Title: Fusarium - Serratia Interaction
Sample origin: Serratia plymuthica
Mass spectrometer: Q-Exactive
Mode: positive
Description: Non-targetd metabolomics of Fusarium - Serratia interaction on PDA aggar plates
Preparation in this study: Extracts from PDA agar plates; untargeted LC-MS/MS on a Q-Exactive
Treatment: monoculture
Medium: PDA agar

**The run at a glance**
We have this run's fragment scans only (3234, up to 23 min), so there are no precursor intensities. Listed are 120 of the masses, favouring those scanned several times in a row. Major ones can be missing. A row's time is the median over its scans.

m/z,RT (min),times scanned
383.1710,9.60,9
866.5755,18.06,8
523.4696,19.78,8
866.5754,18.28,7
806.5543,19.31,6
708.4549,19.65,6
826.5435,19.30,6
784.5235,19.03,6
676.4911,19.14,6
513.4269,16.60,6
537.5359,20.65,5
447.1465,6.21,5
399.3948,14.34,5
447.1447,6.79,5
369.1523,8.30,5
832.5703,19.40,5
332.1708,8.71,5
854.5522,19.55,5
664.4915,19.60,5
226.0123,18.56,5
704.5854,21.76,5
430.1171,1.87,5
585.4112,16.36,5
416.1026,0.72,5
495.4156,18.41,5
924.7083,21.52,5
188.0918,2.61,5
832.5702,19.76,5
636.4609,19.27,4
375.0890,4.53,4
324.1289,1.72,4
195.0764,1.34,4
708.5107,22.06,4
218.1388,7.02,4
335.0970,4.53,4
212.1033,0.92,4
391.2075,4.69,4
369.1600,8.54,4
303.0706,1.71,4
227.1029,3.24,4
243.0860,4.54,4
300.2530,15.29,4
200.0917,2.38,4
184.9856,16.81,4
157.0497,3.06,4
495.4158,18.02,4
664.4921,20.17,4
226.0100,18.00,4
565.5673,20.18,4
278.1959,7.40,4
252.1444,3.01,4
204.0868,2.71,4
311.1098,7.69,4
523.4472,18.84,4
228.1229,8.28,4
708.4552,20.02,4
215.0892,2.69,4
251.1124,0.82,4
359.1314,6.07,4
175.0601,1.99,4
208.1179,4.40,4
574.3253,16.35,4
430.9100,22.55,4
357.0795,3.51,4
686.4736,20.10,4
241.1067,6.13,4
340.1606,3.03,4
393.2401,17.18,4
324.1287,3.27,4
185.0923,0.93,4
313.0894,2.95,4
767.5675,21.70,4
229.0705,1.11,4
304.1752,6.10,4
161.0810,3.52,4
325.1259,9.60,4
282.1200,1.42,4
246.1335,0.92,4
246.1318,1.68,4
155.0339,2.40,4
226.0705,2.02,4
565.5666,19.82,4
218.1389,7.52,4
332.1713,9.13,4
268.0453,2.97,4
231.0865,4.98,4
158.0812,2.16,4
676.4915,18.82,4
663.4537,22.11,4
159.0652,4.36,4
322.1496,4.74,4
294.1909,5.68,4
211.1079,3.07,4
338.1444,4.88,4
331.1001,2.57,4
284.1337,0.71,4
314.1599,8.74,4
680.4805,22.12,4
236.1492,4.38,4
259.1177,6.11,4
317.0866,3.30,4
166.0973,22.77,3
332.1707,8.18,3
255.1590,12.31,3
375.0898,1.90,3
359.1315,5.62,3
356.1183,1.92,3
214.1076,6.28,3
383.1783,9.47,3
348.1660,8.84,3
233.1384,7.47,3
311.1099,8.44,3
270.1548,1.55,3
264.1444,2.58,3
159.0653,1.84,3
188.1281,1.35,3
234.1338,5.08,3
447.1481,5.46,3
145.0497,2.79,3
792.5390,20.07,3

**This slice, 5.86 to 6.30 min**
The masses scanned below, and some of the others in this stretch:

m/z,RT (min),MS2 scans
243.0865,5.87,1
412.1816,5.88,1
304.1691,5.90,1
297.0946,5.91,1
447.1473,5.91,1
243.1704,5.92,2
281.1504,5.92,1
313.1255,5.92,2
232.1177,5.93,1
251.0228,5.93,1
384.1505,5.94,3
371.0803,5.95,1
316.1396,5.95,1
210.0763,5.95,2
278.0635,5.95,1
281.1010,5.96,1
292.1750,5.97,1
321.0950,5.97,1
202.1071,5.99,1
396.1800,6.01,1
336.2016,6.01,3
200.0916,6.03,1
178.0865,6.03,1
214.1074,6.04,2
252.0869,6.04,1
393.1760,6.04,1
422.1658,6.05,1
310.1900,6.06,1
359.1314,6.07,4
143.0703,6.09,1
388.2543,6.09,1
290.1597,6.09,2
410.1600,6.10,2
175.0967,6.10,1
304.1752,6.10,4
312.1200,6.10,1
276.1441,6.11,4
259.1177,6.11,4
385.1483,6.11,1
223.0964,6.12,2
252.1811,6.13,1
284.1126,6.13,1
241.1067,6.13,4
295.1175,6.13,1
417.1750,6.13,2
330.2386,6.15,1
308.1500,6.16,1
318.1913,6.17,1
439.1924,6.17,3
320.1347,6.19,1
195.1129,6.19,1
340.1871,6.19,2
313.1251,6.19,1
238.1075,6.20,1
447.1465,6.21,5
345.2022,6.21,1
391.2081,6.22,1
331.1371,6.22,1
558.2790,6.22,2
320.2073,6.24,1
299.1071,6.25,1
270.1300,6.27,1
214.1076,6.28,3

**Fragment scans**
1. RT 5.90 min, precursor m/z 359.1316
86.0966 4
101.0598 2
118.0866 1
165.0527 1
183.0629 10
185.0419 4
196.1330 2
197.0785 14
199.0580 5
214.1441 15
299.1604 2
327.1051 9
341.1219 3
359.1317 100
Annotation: Mass differences fit H2O to 341.1219, CH4O to 327.1051, C6H10O5 to 197.0785. By mass alone: 118.0866 C5H12NO2+, 101.0598 C5H9O2+, 86.0966 C5H12N+. Often a marker: 86.0966 (leucine or isoleucine immonium); isomers are possible.

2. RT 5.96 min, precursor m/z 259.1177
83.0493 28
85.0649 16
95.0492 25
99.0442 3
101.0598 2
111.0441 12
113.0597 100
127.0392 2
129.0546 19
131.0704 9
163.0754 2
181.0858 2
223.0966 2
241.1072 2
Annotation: Composition C12H19O6+; not identified further. Confidence 1.00.

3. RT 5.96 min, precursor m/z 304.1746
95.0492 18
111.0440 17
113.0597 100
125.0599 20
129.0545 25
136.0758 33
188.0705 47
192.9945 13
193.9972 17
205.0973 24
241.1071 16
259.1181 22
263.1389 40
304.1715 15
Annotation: Tentative composition C14H26NO6+. A better scan would help confirm this. Confidence 0.77.

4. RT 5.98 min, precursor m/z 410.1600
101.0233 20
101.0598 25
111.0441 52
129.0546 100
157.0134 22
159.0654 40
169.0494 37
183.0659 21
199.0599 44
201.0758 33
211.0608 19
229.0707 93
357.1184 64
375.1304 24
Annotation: By mass alone: 111.0441 C6H7O2+, 101.0598 C5H9O2+, 101.0233 C4H5O3+.

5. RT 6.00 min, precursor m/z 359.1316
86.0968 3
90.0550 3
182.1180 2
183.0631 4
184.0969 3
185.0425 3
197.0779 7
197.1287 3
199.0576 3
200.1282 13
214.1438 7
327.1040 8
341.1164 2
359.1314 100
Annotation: Mass differences fit CH4O to 327.1040, C6H10O5 to 197.0779. By mass alone: 90.0550 C3H8NO2+, 86.0968 C5H12N+. Often a marker: 86.0968 (leucine or isoleucine immonium); isomers are possible.

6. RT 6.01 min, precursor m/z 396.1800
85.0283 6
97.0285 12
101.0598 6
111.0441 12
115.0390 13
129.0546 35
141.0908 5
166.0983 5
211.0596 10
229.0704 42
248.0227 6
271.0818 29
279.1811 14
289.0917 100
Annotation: Tentative formulas, best first: C16H31NO8P+, score 0.10. By mass alone: 115.0390 C5H7O3+, 111.0441 C6H7O2+, 101.0598 C5H9O2+, 97.0285 C5H5O2+, 85.0283 C4H5O2+.

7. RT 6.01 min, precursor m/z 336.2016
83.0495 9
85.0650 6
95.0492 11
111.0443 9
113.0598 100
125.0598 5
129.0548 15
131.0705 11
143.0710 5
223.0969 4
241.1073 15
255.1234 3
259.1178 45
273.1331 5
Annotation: C15H30NO7+; most likely C15H26O7 as [M+NH4]+. No structure assigned. Confidence 0.99.

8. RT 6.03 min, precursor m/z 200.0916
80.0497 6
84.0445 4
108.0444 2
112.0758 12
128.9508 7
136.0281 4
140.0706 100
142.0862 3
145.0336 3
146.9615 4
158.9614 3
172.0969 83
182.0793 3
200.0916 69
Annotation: Composition C9H14NO4+; not identified further. Confidence 1.00. Likely class: Carboxylic acids and derivatives.

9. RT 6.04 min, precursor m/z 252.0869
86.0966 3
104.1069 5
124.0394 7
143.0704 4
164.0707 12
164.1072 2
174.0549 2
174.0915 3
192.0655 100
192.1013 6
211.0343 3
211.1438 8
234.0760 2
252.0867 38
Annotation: Composition C12H14NO5+; not identified further. Confidence 0.99.

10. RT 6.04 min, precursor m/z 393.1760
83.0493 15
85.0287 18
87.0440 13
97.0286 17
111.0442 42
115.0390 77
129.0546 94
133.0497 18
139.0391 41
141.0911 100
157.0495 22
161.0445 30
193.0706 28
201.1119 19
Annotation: Tentative composition C17H29O10+. Confidence 0.51.

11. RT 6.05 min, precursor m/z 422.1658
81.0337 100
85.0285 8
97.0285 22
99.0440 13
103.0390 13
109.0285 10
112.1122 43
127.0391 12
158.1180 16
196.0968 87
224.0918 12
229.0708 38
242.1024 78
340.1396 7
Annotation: Composition C17H28NO11+; not identified further. Confidence 0.93.

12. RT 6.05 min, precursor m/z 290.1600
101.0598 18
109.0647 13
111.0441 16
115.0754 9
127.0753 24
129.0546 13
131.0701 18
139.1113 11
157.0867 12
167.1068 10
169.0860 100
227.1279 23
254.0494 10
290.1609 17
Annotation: Composition C13H24NO6+; not identified further. Confidence 0.99.

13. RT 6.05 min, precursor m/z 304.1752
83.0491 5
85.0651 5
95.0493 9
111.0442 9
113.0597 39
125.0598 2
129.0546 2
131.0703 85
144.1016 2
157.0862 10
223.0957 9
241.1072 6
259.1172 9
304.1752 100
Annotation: C14H26NO6+; most likely C14H22O6 as [M+NH4]+. No structure assigned. Confidence 0.73.

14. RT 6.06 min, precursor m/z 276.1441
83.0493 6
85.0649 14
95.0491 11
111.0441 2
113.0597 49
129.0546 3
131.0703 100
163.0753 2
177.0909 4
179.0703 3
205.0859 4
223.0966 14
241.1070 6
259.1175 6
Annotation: Composition C12H22NO6+; not identified further. Confidence 1.00.

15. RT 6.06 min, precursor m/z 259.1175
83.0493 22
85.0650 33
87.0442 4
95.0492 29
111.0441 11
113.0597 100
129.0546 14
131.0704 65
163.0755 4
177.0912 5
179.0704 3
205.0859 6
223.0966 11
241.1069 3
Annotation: Composition C12H19O6+; not identified further. Confidence 1.00.

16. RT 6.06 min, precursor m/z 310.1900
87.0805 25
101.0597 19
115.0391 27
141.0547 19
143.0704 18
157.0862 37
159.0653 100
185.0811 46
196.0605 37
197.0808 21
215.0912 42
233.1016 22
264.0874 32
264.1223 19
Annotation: By mass alone: 101.0597 C5H9O2+.

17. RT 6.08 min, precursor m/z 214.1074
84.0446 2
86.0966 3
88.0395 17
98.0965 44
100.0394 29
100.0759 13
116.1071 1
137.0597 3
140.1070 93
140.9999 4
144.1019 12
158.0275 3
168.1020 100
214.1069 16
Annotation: C10H16NO4+; most likely C10H15NO4 as [M+H]+. No structure assigned. Confidence 0.86. Likely class: Carboxylic acids and derivatives.
Chance of each structure for C10H15NO4 [M+H]+: 2-(2,4-dioxopyrrolidin-1-yl)-4-methylpentanoic acid, CC(C)CC(C(=O)O)N1CC(=O)CC1=O 0.34; 2-(2,5-dihydroxypyrrol-1-yl)-4-methylpentanoic acid, CC(C)CC(C(=O)O)n1c(O)ccc1O 0.06; not listed 0.60

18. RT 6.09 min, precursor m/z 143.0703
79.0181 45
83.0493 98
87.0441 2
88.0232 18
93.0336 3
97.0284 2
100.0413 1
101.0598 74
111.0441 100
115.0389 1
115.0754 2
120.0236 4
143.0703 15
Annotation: Composition C7H11O3+; not identified further. Possibly formed in the source. Confidence 1.00.

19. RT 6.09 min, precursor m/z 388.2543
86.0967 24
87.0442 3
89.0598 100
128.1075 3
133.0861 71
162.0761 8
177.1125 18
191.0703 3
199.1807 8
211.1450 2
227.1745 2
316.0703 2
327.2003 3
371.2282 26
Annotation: Composition C16H38NO9+; not identified further. Confidence 0.99. Likely class: Organooxygen compounds.

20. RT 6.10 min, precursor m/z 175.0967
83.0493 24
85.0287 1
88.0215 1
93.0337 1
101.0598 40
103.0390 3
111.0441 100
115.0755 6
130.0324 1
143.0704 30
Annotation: [M+H]+ of C8H14O4, probably Dimethyl adipate, COC(=O)CCCCC(=O)OC. Confidence 0.77.
Chance of each structure for C8H14O4 [M+H]+: Dimethyl adipate, COC(=O)CCCCC(=O)OC 0.77; not listed 0.23

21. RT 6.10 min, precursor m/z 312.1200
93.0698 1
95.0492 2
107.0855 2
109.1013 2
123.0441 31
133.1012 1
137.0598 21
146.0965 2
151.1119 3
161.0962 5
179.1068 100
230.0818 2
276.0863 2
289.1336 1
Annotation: Tentative formulas, best first: C16H19NNaO4+, score 0.25; C13H18N3O6+, score 0.19; C11H23NO7P+, score 0.14. By mass alone: 123.0441 C7H7O2+.

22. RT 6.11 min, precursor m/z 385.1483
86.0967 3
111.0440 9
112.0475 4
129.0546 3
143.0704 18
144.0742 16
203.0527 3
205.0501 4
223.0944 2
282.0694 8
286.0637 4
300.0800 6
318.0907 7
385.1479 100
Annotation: Mass differences fit C6H10O5 to 223.0944. By mass alone: 143.0704 C7H11O3+, 86.0967 C5H12N+.

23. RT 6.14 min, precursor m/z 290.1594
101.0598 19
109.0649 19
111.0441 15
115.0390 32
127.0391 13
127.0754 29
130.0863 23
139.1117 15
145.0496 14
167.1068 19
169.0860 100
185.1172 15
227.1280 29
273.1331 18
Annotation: Tentative composition C13H24NO6+. Confidence 0.84.

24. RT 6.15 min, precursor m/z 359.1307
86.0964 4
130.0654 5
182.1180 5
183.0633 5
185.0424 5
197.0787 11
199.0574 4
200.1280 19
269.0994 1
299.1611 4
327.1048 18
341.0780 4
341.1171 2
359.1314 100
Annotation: Mass differences fit CH4O to 327.1048, C6H10O5 to 197.0787. By mass alone: 130.0654 C9H8N+, 86.0964 C5H12N+. Often a marker: 130.0654 (indole methylene), 86.0964 (leucine or isoleucine immonium); isomers are possible.

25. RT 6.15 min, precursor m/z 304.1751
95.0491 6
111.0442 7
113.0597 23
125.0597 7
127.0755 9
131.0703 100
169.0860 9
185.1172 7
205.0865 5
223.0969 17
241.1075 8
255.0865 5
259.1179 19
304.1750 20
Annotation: Tentative composition C14H26NO6+. Confidence 0.83.

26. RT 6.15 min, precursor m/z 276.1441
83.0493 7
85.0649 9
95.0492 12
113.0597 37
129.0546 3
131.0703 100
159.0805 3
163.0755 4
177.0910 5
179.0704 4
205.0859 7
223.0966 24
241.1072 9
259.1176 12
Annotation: Composition C12H22NO6+; not identified further. Confidence 1.00.

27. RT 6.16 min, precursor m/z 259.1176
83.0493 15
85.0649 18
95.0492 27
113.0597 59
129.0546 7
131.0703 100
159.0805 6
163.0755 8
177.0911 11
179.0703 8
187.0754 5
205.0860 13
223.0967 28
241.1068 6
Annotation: Composition C12H19O6+; not identified further. Confidence 1.00.

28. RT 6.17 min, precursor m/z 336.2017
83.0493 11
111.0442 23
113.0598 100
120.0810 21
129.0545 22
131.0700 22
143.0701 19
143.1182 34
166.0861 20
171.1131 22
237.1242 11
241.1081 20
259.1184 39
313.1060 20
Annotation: Tentative composition C15H30NO7+. Confidence 0.77.

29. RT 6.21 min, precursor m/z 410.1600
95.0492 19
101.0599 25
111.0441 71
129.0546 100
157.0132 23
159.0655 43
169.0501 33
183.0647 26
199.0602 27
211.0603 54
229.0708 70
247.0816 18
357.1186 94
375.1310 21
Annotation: By mass alone: 101.0599 C5H9O2+.

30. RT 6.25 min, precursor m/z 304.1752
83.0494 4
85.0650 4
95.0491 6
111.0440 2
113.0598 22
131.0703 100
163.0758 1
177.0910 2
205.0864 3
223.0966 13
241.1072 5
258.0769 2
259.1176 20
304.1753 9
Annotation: C14H26NO6+; most likely C14H22O6 as [M+NH4]+. No structure assigned. Confidence 0.74.

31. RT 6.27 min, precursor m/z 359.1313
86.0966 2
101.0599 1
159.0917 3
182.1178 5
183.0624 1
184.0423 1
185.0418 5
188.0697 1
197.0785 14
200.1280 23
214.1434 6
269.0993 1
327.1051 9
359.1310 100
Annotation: Tentative formulas, best first: C12H19N6O7+, score 0.17. Mass differences fit CH4O to 327.1051, C6H10O5 to 197.0785. By mass alone: 159.0917 C10H11N2+, 101.0599 C5H9O2+, 86.0966 C5H12N+.

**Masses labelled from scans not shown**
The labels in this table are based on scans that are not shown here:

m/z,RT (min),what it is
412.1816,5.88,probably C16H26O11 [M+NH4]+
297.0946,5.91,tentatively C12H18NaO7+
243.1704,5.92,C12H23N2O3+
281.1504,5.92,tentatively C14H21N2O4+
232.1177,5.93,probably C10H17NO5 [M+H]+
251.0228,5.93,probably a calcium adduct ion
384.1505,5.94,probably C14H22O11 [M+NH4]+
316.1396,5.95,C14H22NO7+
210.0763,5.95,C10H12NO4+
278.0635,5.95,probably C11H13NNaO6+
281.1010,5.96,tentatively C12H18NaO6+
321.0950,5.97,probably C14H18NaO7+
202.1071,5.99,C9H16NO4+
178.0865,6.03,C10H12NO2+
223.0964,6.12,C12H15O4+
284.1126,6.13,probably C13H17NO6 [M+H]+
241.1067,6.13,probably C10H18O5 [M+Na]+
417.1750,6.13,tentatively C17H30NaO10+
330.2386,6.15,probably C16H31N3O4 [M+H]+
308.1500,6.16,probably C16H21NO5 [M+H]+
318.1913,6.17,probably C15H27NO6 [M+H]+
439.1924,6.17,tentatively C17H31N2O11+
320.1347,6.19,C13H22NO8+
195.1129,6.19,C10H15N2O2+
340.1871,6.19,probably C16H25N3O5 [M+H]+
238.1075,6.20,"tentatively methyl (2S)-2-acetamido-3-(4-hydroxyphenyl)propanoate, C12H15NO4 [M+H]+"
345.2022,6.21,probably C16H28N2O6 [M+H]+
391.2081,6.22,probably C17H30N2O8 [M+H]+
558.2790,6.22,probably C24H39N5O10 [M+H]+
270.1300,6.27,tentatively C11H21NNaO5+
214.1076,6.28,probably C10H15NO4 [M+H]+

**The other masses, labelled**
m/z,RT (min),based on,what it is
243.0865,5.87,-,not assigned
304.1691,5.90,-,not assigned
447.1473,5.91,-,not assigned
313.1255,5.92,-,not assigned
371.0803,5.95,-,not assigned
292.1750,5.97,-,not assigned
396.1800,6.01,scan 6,not assigned
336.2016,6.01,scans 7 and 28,probably C15H26O7 [M+NH4]+
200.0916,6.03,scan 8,C9H14NO4+
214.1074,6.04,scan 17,probably C10H15NO4 [M+H]+
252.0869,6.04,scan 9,C12H14NO5+
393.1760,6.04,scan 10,tentatively C17H29O10+
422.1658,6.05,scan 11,C17H28NO11+
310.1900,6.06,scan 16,not assigned
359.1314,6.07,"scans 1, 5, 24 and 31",not assigned
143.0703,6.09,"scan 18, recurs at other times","C7H11O3+ (perhaps background, or a peak's tail)"
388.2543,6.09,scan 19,"C16H38NO9+, in a PEG-type series, so probably a contaminant"
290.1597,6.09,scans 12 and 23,C13H24NO6+
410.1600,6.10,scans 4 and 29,not assigned
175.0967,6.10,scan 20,"likely Dimethyl adipate, C8H14O4 [M+H]+, usually a lab contaminant"
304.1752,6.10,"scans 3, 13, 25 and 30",probably C14H22O6 [M+NH4]+
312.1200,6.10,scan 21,not assigned
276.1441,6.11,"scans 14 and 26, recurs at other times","C12H22NO6+ (perhaps background, or a peak's tail)"
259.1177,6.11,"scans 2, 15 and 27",C12H19O6+
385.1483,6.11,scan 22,not assigned
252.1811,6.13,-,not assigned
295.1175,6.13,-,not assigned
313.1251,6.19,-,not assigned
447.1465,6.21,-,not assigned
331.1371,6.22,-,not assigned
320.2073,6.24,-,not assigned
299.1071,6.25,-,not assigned